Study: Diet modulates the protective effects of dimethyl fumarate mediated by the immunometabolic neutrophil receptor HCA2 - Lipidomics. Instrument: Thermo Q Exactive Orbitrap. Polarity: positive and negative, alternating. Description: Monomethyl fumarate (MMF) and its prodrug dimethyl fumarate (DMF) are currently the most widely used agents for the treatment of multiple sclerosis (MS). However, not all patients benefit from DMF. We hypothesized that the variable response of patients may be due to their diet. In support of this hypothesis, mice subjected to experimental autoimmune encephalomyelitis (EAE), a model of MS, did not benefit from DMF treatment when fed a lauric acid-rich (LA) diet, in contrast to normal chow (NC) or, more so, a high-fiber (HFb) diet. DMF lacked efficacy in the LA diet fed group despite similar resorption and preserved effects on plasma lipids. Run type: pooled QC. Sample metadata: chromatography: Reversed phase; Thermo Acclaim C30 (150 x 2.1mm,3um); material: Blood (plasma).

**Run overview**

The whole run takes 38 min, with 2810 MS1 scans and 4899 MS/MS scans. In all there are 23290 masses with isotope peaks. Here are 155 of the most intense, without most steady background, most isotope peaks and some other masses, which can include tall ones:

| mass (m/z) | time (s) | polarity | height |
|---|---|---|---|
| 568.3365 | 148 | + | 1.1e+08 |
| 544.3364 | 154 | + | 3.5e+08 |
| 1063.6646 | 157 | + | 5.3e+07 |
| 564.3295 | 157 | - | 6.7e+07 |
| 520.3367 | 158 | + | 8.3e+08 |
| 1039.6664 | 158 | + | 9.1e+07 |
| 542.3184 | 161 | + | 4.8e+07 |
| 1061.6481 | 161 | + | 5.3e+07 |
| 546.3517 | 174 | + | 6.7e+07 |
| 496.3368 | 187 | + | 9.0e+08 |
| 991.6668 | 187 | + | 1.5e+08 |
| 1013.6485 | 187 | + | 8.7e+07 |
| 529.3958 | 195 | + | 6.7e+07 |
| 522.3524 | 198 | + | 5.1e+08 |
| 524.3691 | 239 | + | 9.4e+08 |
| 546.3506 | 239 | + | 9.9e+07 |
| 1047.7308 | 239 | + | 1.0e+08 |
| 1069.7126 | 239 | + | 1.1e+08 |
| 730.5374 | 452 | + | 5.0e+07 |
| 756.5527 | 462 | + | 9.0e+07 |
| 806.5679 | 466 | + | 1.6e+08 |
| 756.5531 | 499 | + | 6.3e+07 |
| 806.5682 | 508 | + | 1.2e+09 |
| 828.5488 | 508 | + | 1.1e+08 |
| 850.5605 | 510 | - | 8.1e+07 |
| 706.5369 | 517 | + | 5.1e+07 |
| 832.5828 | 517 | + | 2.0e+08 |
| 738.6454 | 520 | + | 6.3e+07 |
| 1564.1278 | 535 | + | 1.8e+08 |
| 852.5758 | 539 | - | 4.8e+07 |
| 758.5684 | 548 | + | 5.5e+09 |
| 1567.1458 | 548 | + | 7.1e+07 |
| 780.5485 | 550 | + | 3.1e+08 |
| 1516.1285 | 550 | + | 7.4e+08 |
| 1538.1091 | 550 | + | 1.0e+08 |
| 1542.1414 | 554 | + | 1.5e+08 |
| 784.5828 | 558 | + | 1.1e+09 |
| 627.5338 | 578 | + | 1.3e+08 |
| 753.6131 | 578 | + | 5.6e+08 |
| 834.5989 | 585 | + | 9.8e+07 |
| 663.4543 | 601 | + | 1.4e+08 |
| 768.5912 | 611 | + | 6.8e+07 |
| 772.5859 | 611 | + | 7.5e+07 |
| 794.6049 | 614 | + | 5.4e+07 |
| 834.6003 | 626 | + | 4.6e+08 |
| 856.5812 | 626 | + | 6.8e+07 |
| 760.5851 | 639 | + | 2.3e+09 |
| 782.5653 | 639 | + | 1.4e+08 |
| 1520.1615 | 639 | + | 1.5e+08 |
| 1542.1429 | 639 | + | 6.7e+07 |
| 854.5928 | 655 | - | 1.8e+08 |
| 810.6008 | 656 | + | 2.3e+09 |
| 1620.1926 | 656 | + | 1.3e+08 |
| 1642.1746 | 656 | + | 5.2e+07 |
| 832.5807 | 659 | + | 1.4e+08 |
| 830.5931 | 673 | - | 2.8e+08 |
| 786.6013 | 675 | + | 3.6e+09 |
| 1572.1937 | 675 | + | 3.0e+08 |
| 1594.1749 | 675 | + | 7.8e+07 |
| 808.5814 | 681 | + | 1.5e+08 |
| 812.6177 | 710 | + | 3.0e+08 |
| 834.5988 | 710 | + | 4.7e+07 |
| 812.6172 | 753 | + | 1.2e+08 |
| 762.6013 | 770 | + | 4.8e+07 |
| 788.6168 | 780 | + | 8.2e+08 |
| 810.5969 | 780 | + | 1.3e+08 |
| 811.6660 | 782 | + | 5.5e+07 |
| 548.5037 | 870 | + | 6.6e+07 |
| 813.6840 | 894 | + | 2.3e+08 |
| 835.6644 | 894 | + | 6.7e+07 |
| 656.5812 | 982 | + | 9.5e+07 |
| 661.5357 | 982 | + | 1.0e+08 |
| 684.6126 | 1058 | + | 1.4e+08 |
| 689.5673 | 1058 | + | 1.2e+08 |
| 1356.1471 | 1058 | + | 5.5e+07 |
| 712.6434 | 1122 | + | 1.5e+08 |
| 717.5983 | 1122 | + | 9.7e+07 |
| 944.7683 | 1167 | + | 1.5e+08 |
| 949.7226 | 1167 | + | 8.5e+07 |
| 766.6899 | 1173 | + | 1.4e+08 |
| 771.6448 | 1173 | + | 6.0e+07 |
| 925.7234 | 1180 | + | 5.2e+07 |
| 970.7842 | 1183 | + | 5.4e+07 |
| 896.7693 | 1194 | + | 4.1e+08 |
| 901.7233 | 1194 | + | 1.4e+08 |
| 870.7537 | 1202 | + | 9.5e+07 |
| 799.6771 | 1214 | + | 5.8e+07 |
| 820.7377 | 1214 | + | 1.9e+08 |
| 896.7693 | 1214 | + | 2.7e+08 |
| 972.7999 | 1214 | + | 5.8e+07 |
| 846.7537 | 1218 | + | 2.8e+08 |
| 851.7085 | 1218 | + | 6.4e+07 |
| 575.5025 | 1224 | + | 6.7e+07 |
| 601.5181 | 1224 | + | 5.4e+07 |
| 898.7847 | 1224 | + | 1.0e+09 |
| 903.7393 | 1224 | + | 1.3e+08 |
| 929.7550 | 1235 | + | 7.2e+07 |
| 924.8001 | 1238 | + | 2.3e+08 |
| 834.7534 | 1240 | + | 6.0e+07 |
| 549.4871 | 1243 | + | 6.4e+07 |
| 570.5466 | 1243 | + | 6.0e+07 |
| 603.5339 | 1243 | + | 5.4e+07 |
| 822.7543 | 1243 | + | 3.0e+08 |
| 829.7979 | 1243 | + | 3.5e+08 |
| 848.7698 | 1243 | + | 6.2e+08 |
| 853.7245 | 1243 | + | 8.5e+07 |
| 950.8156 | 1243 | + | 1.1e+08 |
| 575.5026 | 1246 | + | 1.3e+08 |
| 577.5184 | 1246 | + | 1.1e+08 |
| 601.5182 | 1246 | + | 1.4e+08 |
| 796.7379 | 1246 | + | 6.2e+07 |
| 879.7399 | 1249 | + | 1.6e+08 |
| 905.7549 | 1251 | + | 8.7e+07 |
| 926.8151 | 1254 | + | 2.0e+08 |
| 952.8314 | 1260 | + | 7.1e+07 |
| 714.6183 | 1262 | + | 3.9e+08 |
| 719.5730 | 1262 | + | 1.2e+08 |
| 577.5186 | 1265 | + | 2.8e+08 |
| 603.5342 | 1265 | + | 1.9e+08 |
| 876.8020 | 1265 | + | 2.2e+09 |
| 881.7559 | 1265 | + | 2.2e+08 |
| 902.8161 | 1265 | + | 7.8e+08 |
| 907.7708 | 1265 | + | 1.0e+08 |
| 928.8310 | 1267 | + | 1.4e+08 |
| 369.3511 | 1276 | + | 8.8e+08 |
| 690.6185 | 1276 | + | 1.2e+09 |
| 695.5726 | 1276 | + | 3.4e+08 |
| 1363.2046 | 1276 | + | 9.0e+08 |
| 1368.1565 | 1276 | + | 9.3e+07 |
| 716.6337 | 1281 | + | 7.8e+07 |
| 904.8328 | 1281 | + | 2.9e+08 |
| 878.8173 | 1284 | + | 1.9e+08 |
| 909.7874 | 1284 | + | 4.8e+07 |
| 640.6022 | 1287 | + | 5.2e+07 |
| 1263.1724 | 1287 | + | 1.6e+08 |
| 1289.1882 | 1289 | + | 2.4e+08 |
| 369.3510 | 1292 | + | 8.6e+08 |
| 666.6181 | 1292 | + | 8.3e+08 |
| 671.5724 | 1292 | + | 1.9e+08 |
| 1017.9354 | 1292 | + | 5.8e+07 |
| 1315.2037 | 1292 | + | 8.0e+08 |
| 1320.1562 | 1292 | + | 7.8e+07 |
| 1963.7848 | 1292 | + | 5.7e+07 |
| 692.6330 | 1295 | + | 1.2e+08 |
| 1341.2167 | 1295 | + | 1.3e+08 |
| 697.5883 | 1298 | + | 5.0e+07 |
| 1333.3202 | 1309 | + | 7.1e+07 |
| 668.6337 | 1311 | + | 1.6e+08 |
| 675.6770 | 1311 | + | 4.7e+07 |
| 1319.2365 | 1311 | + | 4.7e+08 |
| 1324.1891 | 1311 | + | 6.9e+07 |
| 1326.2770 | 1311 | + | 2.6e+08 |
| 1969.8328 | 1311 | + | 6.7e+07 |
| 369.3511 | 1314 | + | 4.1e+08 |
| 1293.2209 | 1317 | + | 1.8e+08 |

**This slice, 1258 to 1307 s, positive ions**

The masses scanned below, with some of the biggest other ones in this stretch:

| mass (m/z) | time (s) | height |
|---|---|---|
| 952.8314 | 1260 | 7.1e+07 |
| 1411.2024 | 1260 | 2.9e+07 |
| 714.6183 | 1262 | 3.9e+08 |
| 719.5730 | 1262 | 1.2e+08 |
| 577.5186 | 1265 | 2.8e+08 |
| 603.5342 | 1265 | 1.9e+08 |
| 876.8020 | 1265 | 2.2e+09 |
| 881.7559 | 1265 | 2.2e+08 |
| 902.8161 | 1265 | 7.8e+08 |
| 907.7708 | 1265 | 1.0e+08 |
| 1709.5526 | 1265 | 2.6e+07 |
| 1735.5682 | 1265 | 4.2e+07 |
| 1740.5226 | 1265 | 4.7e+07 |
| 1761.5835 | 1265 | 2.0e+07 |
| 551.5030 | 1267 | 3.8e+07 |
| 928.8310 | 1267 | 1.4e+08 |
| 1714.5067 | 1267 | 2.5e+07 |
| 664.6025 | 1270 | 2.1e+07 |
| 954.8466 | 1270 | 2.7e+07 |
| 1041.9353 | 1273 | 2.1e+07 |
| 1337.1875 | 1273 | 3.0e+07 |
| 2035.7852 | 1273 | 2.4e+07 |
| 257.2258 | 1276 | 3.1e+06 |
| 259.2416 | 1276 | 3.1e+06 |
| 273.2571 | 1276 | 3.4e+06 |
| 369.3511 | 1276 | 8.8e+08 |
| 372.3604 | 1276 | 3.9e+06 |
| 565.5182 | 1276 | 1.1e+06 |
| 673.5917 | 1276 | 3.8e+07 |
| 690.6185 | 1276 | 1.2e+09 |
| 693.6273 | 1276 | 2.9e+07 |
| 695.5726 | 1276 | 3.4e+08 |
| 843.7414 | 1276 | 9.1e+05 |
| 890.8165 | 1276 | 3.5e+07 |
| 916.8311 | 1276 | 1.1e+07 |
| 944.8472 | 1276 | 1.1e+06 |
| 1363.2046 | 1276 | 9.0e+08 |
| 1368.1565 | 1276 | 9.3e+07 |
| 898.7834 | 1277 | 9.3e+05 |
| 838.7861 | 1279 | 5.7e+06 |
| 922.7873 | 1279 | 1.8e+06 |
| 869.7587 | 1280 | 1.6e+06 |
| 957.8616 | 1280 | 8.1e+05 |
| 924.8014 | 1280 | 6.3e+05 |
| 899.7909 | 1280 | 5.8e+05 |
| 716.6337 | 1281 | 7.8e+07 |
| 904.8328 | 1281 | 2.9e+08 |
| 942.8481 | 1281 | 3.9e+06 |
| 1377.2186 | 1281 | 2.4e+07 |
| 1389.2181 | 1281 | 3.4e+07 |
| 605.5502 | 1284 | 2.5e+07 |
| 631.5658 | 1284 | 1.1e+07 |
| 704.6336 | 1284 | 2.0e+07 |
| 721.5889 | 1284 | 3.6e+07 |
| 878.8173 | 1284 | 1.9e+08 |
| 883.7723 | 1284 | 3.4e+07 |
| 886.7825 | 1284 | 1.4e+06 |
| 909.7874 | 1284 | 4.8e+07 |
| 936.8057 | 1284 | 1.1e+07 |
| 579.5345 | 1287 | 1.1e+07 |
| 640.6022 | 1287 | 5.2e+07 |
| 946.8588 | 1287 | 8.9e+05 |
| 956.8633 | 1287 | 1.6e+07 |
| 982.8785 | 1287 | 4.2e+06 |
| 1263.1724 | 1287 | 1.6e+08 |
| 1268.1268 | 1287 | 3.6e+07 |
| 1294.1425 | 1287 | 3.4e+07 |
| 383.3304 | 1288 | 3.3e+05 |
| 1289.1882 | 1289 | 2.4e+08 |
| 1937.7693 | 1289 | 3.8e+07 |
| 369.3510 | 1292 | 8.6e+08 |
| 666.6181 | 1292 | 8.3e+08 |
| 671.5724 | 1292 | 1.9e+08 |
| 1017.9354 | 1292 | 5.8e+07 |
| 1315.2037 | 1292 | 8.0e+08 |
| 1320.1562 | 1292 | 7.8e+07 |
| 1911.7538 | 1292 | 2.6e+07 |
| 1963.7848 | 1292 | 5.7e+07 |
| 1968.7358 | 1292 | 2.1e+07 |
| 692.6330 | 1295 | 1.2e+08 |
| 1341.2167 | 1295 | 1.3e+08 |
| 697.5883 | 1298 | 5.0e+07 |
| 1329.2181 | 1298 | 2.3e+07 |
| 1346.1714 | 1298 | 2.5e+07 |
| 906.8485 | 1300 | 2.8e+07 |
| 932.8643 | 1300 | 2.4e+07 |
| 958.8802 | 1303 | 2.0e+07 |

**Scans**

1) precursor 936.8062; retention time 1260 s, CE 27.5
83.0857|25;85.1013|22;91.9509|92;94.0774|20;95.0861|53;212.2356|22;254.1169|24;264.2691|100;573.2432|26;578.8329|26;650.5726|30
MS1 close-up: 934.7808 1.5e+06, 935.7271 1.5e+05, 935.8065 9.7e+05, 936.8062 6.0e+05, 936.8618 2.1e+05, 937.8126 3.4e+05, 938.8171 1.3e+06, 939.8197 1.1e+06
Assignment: Best ion formula, uncertain: C58H107NNaO6+. Another ion of the same compound would help confirm this.
Annotated peaks:
- 95.0861: C7H11+
- 85.1013: C6H13+
- 83.0857: C6H11+

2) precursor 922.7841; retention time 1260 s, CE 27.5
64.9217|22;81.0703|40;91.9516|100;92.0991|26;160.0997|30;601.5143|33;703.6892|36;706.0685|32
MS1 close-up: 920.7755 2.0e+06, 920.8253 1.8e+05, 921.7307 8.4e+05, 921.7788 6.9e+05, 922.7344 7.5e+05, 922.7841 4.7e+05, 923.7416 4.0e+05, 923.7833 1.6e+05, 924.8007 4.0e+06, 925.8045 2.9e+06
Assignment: Best ion formula, uncertain: C59H104NO6+. Much of the strong signal is not assigned to this ion. The spectrum may be mixed.

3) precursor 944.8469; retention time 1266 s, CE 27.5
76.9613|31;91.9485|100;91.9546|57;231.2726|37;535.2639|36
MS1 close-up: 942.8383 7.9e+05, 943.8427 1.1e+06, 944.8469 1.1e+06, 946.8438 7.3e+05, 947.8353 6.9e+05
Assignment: Best ion formula, uncertain: C60H112NO6+. What was isolated is the M+2 isotope of that ion.

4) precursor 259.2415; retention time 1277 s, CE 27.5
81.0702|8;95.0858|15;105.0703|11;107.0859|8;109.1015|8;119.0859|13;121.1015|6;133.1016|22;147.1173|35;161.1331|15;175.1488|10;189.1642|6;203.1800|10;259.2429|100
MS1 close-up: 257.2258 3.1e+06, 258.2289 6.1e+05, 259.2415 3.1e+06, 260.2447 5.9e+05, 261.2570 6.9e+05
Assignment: Ion formula C19H31+; adduct and structure open.
Annotated peaks:
- 259.2429: C19H31+ precursor
- 203.1800: C15H23+ (C4H8 lost)
- 189.1642: C14H21+ (C5H10 lost)
- 175.1488: C13H19+ (C6H12 lost)
- 161.1331: C12H17+ (C7H14 lost)
- 147.1173: C11H15+
- 133.1016: C10H13+
- 121.1015: C9H13+
- 119.0859: C9H11+
- 109.1015: C8H13+
- 107.0859: C8H11+
- 105.0703: C8H9+
- 95.0858: C7H11+
- 81.0702: C6H9+

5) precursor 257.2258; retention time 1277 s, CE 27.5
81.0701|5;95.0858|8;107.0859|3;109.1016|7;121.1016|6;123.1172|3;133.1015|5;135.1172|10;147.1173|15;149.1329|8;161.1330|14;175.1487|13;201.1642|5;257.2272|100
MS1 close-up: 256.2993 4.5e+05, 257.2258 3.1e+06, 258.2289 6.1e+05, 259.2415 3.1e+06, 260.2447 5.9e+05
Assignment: Ion formula C19H29+; adduct and structure open.
Annotated peaks:
- 257.2272: C19H29+ precursor
- 201.1642: C15H21+ (C4H8 lost)
- 175.1487: C13H19+ (C6H10 lost)
- 161.1330: C12H17+ (C7H12 lost)
- 149.1329: C11H17+
- 147.1173: C11H15+
- 135.1172: C10H15+
- 133.1015: C10H13+
- 123.1172: C9H15+
- 121.1016: C9H13+
- 109.1016: C8H13+
- 107.0859: C8H11+
- 95.0858: C7H11+
- 81.0701: C6H9+
Candidates, with the chance of each:
- Androstane-3,17-diol, CC12CCC3C(CCC4CC(O)CCC43C)C1CCC2O as [M+H-2H2O]+ (0.17)
- CC12CCCC1C1CC=C3CC(O)CCC3(C)C1CC2 as [M+H-H2O]+ (0.09)
- CC12CCCC=C1CCC1C2CCC2(C)C(O)CCC12 as [M+H-H2O]+ (0.09)
- something else (0.65)

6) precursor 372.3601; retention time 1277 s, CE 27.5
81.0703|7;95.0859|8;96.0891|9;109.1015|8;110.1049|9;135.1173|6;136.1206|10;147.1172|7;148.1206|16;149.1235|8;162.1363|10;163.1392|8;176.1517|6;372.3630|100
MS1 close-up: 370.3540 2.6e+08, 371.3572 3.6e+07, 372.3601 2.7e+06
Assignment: Formula: undetermined. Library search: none.

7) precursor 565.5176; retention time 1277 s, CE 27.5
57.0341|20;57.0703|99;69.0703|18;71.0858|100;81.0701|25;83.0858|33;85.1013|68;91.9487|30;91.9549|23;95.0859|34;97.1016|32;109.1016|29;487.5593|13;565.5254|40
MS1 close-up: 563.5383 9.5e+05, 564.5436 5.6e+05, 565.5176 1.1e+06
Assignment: Best ion formula, uncertain: C36H69O4+.
Annotated peaks:
- 565.5254: C36H69O4+ precursor
- 109.1016: C8H13+
- 97.1016: C7H13+
- 95.0859: C7H11+
- 85.1013: C6H13+
- 83.0858: C6H11+
- 81.0701: C6H9+
- 71.0858: C5H11+
- 69.0703: C5H9+
- 57.0703: C4H9+
- 57.0341: C3H5O+

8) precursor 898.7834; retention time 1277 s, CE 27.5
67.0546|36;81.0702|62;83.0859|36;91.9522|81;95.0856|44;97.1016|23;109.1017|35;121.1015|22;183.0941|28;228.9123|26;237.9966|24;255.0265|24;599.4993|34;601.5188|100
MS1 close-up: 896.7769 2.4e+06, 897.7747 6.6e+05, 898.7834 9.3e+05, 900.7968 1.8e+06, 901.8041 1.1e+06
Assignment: Likely formula C57H100O6 ([M+NH4]+, ion C57H104NO6+). Likely class: Glycerolipids.
Annotated peaks:
- 601.5188: C39H69O4+
- 121.1015: C9H13+
- 109.1017: C8H13+
- 97.1016: C7H13+
- 95.0856: C7H11+
- 83.0859: C6H11+
- 81.0702: C6H9+
- 67.0546: C5H7+

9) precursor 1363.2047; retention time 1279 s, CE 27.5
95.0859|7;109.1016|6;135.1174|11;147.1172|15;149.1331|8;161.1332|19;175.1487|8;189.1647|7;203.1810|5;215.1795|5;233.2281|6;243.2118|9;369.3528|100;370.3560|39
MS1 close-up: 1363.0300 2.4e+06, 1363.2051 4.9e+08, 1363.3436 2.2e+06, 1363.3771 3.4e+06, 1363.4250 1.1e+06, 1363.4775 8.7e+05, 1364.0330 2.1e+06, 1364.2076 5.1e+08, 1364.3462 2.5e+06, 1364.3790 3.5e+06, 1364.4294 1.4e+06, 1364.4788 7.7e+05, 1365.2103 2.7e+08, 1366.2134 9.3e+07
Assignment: Probably CE 20:4, C47H76O2, as [2M+NH4]+. Another ion of the same compound would help confirm this.
Annotated peaks:
- 369.3528: C27H45+
- 243.2118: C18H27+
- 233.2281: C17H29+
- 215.1795: C16H23+
- 203.1810: C15H23+
- 189.1647: C14H21+
- 175.1487: C13H19+
- 161.1332: C12H17+
- 149.1331: C11H17+
- 147.1172: C11H15+
- 135.1174: C10H15+
- 109.1016: C8H13+
- 95.0859: C7H11+

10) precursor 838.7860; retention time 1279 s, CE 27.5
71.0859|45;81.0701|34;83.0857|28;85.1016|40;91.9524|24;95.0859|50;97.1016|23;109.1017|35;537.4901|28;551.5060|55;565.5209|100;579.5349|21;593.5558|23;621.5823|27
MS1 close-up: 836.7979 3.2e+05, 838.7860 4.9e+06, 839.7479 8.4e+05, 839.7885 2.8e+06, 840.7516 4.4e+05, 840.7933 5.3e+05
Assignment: triacylglycerol; TG 49:0; C52H100O6; [M+NH4]+.
Annotated peaks:
- 621.5823: C40H77O4+
- 593.5558: C38H73O4+
- 579.5349: C37H71O4+
- 565.5209: C36H69O4+
- 551.5060: C35H67O4+
- 537.4901: C34H65O4+
- 109.1017: C8H13+
- 97.1016: C7H13+
- 95.0859: C7H11+
- 85.1016: C6H13+
- 83.0857: C6H11+
- 81.0701: C6H9+
- 71.0859: C5H11+

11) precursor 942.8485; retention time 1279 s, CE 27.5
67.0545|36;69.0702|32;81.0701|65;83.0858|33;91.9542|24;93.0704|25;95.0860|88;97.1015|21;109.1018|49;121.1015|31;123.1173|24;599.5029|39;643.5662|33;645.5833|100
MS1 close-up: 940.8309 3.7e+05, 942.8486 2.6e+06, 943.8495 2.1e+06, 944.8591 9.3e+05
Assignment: triacylglycerol; TG 57:4; C60H108O6; [M+NH4]+.
Annotated peaks:
- 645.5833: C42H77O4+
- 643.5662: C42H75O4+
- 599.5029: C39H67O4+
- 123.1173: C9H15+
- 121.1015: C9H13+
- 109.1018: C8H13+
- 97.1015: C7H13+
- 95.0860: C7H11+
- 93.0704: C7H9+
- 83.0858: C6H11+
- 81.0701: C6H9+
- 69.0702: C5H9+
- 67.0545: C5H7+

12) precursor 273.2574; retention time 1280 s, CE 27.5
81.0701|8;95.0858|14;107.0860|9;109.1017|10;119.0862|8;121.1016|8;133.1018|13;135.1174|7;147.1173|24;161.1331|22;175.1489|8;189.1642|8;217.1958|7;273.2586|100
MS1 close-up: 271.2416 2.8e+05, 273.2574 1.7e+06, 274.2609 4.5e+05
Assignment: Ion formula C20H33+; adduct and structure open.
Annotated peaks:
- 273.2586: C20H33+ precursor
- 217.1958: C16H25+ (C4H8 lost)
- 189.1642: C14H21+ (C6H12 lost)
- 175.1489: C13H19+ (C7H14 lost)
- 161.1331: C12H17+
- 147.1173: C11H15+
- 135.1174: C10H15+
- 133.1018: C10H13+
- 121.1016: C9H13+
- 119.0862: C9H11+
- 109.1017: C8H13+
- 107.0860: C8H11+
- 95.0858: C7H11+
- 81.0701: C6H9+

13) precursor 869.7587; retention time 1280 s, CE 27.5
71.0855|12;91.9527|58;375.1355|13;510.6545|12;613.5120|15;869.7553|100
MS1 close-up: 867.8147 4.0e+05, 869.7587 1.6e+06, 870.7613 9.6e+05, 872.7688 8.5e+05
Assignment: Best ion formula, uncertain: C56H101O6+. This scan alone may not settle the call.

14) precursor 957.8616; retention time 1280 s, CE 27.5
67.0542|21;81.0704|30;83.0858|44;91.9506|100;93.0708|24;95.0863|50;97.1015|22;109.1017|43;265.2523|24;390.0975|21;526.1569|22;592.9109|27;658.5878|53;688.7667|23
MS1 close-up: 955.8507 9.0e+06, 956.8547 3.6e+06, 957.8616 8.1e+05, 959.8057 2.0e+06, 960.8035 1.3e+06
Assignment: Best ion formula, uncertain: C60H113N2O6+. Another ion of the same compound would help confirm this.
Annotated peaks:
- 688.7667: C48H98N+
- 265.2523: C18H33O+
- 109.1017: C8H13+
- 97.1015: C7H13+
- 95.0863: C7H11+
- 93.0708: C7H9+
- 83.0858: C6H11+
- 81.0704: C6H9+
- 67.0542: C5H7+

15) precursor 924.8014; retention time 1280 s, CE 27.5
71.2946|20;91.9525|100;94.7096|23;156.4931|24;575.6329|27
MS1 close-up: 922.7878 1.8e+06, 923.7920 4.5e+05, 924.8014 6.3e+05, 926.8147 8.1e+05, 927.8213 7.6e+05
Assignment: Best ion formula, uncertain: C59H106NO6+. This scan alone may not settle the call. Much of the strong signal is not assigned to this ion.

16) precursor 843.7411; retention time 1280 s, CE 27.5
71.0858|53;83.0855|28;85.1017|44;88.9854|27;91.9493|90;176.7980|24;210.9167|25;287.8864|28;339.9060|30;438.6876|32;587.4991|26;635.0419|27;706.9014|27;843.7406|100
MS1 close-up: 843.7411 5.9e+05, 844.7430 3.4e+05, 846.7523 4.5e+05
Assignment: Appears at about the same time as scan 10, and the two masses fit one molecule, C52H100O6, as [M+NH4]+ there and [M+Na]+ here. The ion is then C52H100NaO6+.

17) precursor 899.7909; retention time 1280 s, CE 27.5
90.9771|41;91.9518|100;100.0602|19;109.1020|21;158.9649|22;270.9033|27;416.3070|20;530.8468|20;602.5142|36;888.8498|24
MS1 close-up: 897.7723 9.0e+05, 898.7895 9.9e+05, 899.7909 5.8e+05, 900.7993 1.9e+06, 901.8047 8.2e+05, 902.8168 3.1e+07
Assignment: Ion formula C57H104NO6+; adduct and structure open. What was isolated is the M+1 isotope of that ion.

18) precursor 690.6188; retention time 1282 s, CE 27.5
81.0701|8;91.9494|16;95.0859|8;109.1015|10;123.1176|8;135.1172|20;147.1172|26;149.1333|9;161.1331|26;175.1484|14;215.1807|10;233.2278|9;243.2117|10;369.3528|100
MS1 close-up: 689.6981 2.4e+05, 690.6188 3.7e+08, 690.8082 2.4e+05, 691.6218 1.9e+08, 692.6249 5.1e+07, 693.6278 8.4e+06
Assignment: Appears at about the same time as scan 9, and the two masses fit one molecule, C47H76O2, as [2M+NH4]+ there and [M+NH4]+ here. Fragments are those of a cholesteryl ester. Mass fits CE 20:4, C47H76O2, as [M+NH4]+.
Annotated peaks:
- 369.3528: C27H45+
- 243.2117: C18H27+
- 233.2278: C17H29+
- 215.1807: C16H23+
- 175.1484: C13H19+
- 161.1331: C12H17+
- 149.1333: C11H17+
- 147.1172: C11H15+
- 135.1172: C10H15+
- 123.1176: C9H15+
- 109.1015: C8H13+
- 95.0859: C7H11+
- 81.0701: C6H9+

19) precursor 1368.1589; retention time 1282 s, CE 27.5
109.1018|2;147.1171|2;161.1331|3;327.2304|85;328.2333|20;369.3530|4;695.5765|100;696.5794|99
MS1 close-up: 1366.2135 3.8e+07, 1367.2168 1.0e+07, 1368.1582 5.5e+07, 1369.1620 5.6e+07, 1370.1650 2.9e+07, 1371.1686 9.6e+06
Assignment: Appears at about the same time as scan 9, and together they fit one molecule, C47H76O2, as [2M+NH4]+ there and [2M+Na]+ here. That would make the ion C94H152NaO4+.

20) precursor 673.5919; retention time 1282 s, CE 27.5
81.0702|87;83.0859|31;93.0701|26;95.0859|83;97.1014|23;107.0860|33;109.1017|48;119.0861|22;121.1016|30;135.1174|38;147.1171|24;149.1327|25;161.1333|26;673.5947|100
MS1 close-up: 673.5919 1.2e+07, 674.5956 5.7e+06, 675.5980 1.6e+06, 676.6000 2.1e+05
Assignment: Probably CE 20:4, C47H76O2, as [M+H]+.
Annotated peaks:
- 673.5947: C47H77O2+ precursor
- 161.1333: C12H17+
- 149.1327: C11H17+
- 147.1171: C11H15+
- 135.1174: C10H15+
- 121.1016: C9H13+
- 119.0861: C9H11+
- 109.1017: C8H13+
- 107.0860: C8H11+
- 97.1014: C7H13+
- 95.0859: C7H11+
- 93.0701: C7H9+
- 83.0859: C6H11+
- 81.0702: C6H9+

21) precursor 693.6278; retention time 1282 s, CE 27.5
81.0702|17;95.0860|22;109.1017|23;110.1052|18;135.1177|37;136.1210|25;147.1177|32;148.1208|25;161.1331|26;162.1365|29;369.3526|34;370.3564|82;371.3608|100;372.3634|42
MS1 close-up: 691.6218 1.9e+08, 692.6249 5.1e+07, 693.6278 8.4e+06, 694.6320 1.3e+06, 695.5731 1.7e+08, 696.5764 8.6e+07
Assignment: Formula: undetermined. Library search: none.

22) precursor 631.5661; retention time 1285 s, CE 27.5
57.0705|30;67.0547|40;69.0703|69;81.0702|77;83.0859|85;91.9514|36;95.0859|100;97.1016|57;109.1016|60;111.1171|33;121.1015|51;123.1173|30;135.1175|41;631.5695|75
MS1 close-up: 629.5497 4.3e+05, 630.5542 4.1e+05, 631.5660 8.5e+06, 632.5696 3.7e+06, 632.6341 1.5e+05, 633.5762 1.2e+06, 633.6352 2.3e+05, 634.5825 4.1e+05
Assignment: Best ion formula, uncertain: C41H75O4+.
Annotated peaks:
- 631.5695: C41H75O4+ precursor
- 135.1175: C10H15+
- 123.1173: C9H15+
- 121.1015: C9H13+
- 111.1171: C8H15+
- 109.1016: C8H13+
- 97.1016: C7H13+
- 95.0859: C7H11+
- 83.0859: C6H11+
- 81.0702: C6H9+
- 69.0703: C5H9+
- 67.0547: C5H7+
- 57.0705: C4H9+

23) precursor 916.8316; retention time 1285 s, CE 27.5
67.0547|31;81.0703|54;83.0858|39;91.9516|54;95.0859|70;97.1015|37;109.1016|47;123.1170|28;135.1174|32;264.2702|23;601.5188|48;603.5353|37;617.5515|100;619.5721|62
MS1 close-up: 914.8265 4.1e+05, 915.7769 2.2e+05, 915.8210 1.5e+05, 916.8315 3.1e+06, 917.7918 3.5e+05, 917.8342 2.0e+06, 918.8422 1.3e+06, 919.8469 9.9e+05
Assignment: Ion formula C58H110NO6+; adduct and structure open.
Annotated peaks:
- 619.5721: C40H75O4+
- 617.5515: C40H73O4+
- 603.5353: C39H71O4+
- 601.5188: C39H69O4+
- 264.2702: C18H34N+
- 135.1174: C10H15+
- 123.1170: C9H15+
- 109.1016: C8H13+
- 97.1015: C7H13+
- 95.0859: C7H11+
- 83.0858: C6H11+
- 81.0703: C6H9+
- 67.0547: C5H7+

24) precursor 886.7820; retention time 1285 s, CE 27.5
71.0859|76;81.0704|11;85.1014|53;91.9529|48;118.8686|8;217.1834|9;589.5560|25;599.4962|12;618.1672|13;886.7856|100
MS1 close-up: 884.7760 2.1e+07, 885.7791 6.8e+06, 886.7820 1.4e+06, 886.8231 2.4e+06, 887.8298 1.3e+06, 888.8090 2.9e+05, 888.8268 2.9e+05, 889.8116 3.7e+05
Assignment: Ion formula C54H105NNaO6+; adduct and structure open. Another ion of the same compound would help confirm this.
Annotated peaks:
- 886.7856: C54H105NNaO6+ precursor
- 217.1834: C15H23N+•
- 85.1014: C6H13+
- 81.0704: C6H9+
- 71.0859: C5H11+

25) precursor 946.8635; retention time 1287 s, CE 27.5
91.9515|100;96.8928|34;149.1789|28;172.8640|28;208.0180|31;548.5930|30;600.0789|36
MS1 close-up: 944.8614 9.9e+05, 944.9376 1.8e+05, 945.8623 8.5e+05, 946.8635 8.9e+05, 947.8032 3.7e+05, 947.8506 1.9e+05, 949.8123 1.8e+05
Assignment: Best ion formula, uncertain: C60H114NO6+. What was isolated is the M+2 isotope of that ion.

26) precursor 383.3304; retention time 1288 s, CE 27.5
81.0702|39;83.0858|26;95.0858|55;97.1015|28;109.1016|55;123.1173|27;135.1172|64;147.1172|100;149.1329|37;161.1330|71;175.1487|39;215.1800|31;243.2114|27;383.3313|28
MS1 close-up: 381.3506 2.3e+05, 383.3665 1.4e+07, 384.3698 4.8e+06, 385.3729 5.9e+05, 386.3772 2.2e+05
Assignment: Ion formula C27H43O+; adduct and structure open.
Annotated peaks:
- 383.3313: C27H43O+ precursor
- 243.2114: C18H27+
- 215.1800: C16H23+
- 175.1487: C13H19+
- 161.1330: C12H17+
- 149.1329: C11H17+
- 147.1172: C11H15+
- 135.1172: C10H15+
- 123.1173: C9H15+
- 109.1016: C8H13+
- 97.1015: C7H13+
- 95.0858: C7H11+
- 83.0858: C6H11+
- 81.0702: C6H9+

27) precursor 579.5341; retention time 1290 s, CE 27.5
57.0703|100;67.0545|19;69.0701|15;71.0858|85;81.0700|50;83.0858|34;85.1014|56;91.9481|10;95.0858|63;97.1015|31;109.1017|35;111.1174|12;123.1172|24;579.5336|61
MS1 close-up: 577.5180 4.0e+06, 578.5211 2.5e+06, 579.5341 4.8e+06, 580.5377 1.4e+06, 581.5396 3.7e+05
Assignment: Ion formula C37H71O4+; adduct and structure open.
Annotated peaks:
- 579.5336: C37H71O4+ precursor
- 123.1172: C9H15+
- 111.1174: C8H15+
- 109.1017: C8H13+
- 97.1015: C7H13+
- 95.0858: C7H11+
- 85.1014: C6H13+
- 83.0858: C6H11+
- 81.0700: C6H9+
- 71.0858: C5H11+
- 69.0701: C5H9+
- 67.0545: C5H7+
- 57.0703: C4H9+

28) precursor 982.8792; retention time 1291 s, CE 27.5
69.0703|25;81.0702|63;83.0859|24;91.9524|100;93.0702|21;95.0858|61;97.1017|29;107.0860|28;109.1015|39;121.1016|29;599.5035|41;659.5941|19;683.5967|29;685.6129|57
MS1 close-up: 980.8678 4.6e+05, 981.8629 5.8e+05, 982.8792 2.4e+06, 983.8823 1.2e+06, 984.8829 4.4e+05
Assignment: [M+NH4]+ of TG 60:5, C63H112O6 (rule-based lipid annotation). Sum composition; the individual chains are not resolved.
Annotated peaks:
- 685.6129: C45H81O4+
- 683.5967: C45H79O4+
- 599.5035: C39H67O4+
- 121.1016: C9H13+
- 109.1015: C8H13+
- 107.0860: C8H11+
- 97.1017: C7H13+
- 95.0858: C7H11+
- 93.0702: C7H9+
- 83.0859: C6H11+
- 81.0702: C6H9+
- 69.0703: C5H9+

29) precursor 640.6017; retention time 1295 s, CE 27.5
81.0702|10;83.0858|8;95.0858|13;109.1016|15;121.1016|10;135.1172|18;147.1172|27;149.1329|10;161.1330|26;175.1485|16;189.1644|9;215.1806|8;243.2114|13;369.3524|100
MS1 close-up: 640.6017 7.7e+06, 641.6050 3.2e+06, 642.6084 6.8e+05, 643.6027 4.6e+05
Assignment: Fragments are those of a cholesteryl ester. Mass fits CE 16:1, C43H74O2, as [M+NH4]+.
Annotated peaks:
- 369.3524: C27H45+
- 243.2114: C18H27+
- 215.1806: C16H23+
- 189.1644: C14H21+
- 175.1485: C13H19+
- 161.1330: C12H17+
- 149.1329: C11H17+
- 147.1172: C11H15+
- 135.1172: C10H15+
- 121.1016: C9H13+
- 109.1016: C8H13+
- 95.0858: C7H11+
- 83.0858: C6H11+
- 81.0702: C6H9+

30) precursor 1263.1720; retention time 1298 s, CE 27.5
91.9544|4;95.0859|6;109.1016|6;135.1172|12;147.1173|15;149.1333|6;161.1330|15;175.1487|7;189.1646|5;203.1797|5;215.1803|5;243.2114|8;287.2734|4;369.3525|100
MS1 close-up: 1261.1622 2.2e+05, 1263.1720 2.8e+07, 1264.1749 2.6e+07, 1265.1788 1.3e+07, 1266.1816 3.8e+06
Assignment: Elutes with scan 29, and the two masses fit one molecule, C43H74O2, as [M+NH4]+ there and [2M+NH4]+ here. Lipid CE 16:1 (C43H74O2, [2M+NH4]+); chains and positions are not fixed. Another ion of the same compound would help confirm this.
Annotated peaks:
- 369.3525: C27H45+
- 287.2734: C21H35+
- 243.2114: C18H27+
- 215.1803: C16H23+
- 203.1797: C15H23+
- 189.1646: C14H21+
- 175.1487: C13H19+
- 161.1330: C12H17+
- 149.1333: C11H17+
- 147.1173: C11H15+
- 135.1172: C10H15+
- 109.1016: C8H13+
- 95.0859: C7H11+

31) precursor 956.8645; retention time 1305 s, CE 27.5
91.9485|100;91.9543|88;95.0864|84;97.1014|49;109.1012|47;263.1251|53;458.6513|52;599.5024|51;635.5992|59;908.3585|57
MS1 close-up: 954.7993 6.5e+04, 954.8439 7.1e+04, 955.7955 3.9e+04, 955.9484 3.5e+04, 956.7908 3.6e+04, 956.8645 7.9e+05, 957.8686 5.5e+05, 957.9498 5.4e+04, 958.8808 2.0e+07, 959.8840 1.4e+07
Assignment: Best ion formula, uncertain: C61H114NO6+. Much of the strong signal is not assigned to this ion.

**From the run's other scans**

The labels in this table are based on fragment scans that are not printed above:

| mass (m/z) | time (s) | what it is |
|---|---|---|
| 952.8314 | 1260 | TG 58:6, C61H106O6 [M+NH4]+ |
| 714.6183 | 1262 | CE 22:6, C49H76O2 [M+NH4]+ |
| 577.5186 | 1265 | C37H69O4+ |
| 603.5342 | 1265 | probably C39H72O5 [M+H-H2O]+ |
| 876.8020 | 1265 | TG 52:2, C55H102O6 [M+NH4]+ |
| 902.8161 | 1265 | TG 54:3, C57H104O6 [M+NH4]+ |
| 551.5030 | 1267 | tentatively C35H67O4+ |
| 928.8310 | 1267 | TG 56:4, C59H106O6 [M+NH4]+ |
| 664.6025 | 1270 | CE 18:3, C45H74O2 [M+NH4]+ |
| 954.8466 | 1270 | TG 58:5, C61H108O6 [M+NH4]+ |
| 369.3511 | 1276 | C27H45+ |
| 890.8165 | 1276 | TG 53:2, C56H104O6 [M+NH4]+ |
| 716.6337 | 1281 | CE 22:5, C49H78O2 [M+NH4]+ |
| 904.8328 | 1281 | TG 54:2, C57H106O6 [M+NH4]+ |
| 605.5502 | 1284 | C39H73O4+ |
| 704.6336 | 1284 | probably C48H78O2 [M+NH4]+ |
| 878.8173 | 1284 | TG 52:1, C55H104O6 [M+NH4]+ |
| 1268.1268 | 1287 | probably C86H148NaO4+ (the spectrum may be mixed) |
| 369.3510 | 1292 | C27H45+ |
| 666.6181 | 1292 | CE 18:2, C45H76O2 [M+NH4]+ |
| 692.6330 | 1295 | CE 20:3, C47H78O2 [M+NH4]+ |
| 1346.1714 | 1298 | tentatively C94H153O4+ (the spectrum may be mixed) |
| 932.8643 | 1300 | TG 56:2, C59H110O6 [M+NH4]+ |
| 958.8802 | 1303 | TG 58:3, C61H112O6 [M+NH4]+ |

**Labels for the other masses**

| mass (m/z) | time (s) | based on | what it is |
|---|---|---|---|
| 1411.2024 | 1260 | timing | probably [2M+NH4]+ of the molecule that gives 714.6183 (CE 22:6) |
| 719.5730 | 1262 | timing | probably [M+Na]+ of the molecule that gives 714.6183 (CE 22:6) |
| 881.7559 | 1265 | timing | probably [M+Na]+ of the molecule that gives 876.8020 (TG 52:2) |
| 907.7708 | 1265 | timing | probably [M+Na]+ of the molecule that gives 902.8161 (TG 54:3) |
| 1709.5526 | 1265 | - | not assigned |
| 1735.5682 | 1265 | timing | probably [2M+NH4]+ of the molecule that gives 876.8020 (TG 52:2) |
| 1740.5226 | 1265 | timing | probably [2M+Na]+ of the molecule that gives 876.8020 (TG 52:2) |
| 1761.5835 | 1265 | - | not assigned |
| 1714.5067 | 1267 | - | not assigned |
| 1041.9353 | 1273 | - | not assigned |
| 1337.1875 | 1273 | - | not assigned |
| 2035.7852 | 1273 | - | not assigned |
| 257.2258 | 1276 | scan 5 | C19H29+ |
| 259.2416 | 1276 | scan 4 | C19H31+ |
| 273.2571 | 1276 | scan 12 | C20H33+ |
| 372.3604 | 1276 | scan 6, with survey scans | probably an isotope peak of 369.3511 |
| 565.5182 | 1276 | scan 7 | tentatively C36H69O4+ |
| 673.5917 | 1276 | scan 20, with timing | probably [M+H]+ of the molecule that gives 690.6185 (CE 20:4) |
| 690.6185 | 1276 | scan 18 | CE 20:4, C47H76O2 [M+NH4]+ |
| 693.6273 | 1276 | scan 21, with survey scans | probably an isotope peak of 690.6185 |
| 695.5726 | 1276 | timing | probably [M+Na]+ of the molecule that gives 690.6185 (CE 20:4) |
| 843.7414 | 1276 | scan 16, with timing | probably [M+Na]+ of the molecule that gives 838.7861 (TG 49:0) |
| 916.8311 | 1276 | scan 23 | C58H110NO6+ |
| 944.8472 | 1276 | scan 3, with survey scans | probably an isotope peak of 942.8481 |
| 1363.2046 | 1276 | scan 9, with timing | probably [2M+NH4]+ of the molecule that gives 690.6185 (CE 20:4) |
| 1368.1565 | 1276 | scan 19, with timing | probably [2M+Na]+ of the molecule that gives 690.6185 (CE 20:4) |
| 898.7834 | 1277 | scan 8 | probably C57H100O6 [M+NH4]+ |
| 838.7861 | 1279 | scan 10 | TG 49:0, C52H100O6 [M+NH4]+ |
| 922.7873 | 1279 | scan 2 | tentatively C59H104NO6+ (the spectrum may be mixed) |
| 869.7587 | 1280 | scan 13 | tentatively C56H101O6+ |
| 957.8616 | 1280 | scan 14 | tentatively C60H113N2O6+ |
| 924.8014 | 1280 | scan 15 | tentatively C59H106NO6+ (the spectrum may be mixed) |
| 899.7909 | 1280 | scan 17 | perhaps an isotope peak of C57H104NO6+ |
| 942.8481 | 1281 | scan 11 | TG 57:4, C60H108O6 [M+NH4]+ |
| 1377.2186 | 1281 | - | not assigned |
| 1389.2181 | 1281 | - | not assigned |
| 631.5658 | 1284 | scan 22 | tentatively C41H75O4+ |
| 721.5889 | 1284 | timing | probably [M+Na]+ of the molecule that gives 716.6337 (CE 22:5) |
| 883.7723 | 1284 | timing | probably [M+Na]+ of the molecule that gives 878.8173 (TG 52:1) |
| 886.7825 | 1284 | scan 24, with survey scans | probably an isotope peak of 883.7723, and not the ion that its scan alone suggests |
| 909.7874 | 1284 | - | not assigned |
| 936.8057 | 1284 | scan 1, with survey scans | probably an isotope peak of 935.8029, and not the ion that its scan alone suggests |
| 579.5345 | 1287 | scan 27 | C37H71O4+ |
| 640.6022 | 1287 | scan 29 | CE 16:1, C43H74O2 [M+NH4]+ |
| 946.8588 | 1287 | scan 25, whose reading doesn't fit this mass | not assigned |
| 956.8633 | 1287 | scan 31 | tentatively C61H114NO6+ (the spectrum may be mixed) |
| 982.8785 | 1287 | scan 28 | TG 60:5, C63H112O6 [M+NH4]+ |
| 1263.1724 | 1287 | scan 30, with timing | probably [2M+NH4]+ of the molecule that gives 640.6022 (CE 16:1) |
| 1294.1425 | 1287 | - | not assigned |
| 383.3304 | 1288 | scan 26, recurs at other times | C27H43O+ (perhaps background, or a peak's tail) |
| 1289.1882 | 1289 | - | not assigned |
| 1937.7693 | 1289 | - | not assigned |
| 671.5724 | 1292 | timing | probably [M+Na]+ of the molecule that gives 666.6181 (CE 18:2) |
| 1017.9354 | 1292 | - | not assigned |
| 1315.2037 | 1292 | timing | probably [2M+NH4]+ of the molecule that gives 666.6181 (CE 18:2) |
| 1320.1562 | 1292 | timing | probably [2M+Na]+ of the molecule that gives 666.6181 (CE 18:2) |
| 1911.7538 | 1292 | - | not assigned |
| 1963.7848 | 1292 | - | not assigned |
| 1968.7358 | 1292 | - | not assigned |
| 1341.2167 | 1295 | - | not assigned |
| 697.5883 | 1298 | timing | probably [M+Na]+ of the molecule that gives 692.6330 (CE 20:3) |
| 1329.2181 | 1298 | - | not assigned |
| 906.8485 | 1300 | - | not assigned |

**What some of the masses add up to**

- At 1262 s, 3 masses probably come from one molecule, CE 22:6 (C49H76O2): 714.6183 [M+NH4]+, 719.5730 [M+Na]+ and 1411.2024 [2M+NH4]+.
- At 1265 s, 4 masses probably come from one molecule, TG 52:2 (C55H102O6): 876.8020 [M+NH4]+, 881.7559 [M+Na]+, 1740.5226 [2M+Na]+ and 1735.5682 [2M+NH4]+.
- At 1265 s, 2 masses probably come from one molecule, TG 54:3 (C57H104O6): 902.8161 [M+NH4]+ and 907.7708 [M+Na]+.
- At 1276 s, 5 masses probably come from one molecule, CE 20:4 (C47H76O2): 690.6185 [M+NH4]+, 673.5917 [M+H]+, 695.5726 [M+Na]+, 1368.1565 [2M+Na]+ and 1363.2046 [2M+NH4]+.
- At 1279 s, 2 masses probably come from one molecule, TG 49:0 (C52H100O6): 838.7861 [M+NH4]+ and 843.7414 [M+Na]+.
- At 1281 s, 2 masses probably come from one molecule, CE 22:5 (C49H78O2): 716.6337 [M+NH4]+ and 721.5889 [M+Na]+.
- At 1284 s, 2 masses probably come from one molecule, TG 52:1 (C55H104O6): 878.8173 [M+NH4]+ and 883.7723 [M+Na]+.
- At 1287 s, 2 masses probably come from one molecule, CE 16:1 (C43H74O2): 640.6022 [M+NH4]+ and 1263.1724 [2M+NH4]+.
- At 1292 s, 4 masses probably come from one molecule, CE 18:2 (C45H76O2): 666.6181 [M+NH4]+, 671.5724 [M+Na]+, 1320.1562 [2M+Na]+ and 1315.2037 [2M+NH4]+.
- At 1295 s, 2 masses probably come from one molecule, CE 20:3 (C47H78O2): 692.6330 [M+NH4]+ and 697.5883 [M+Na]+.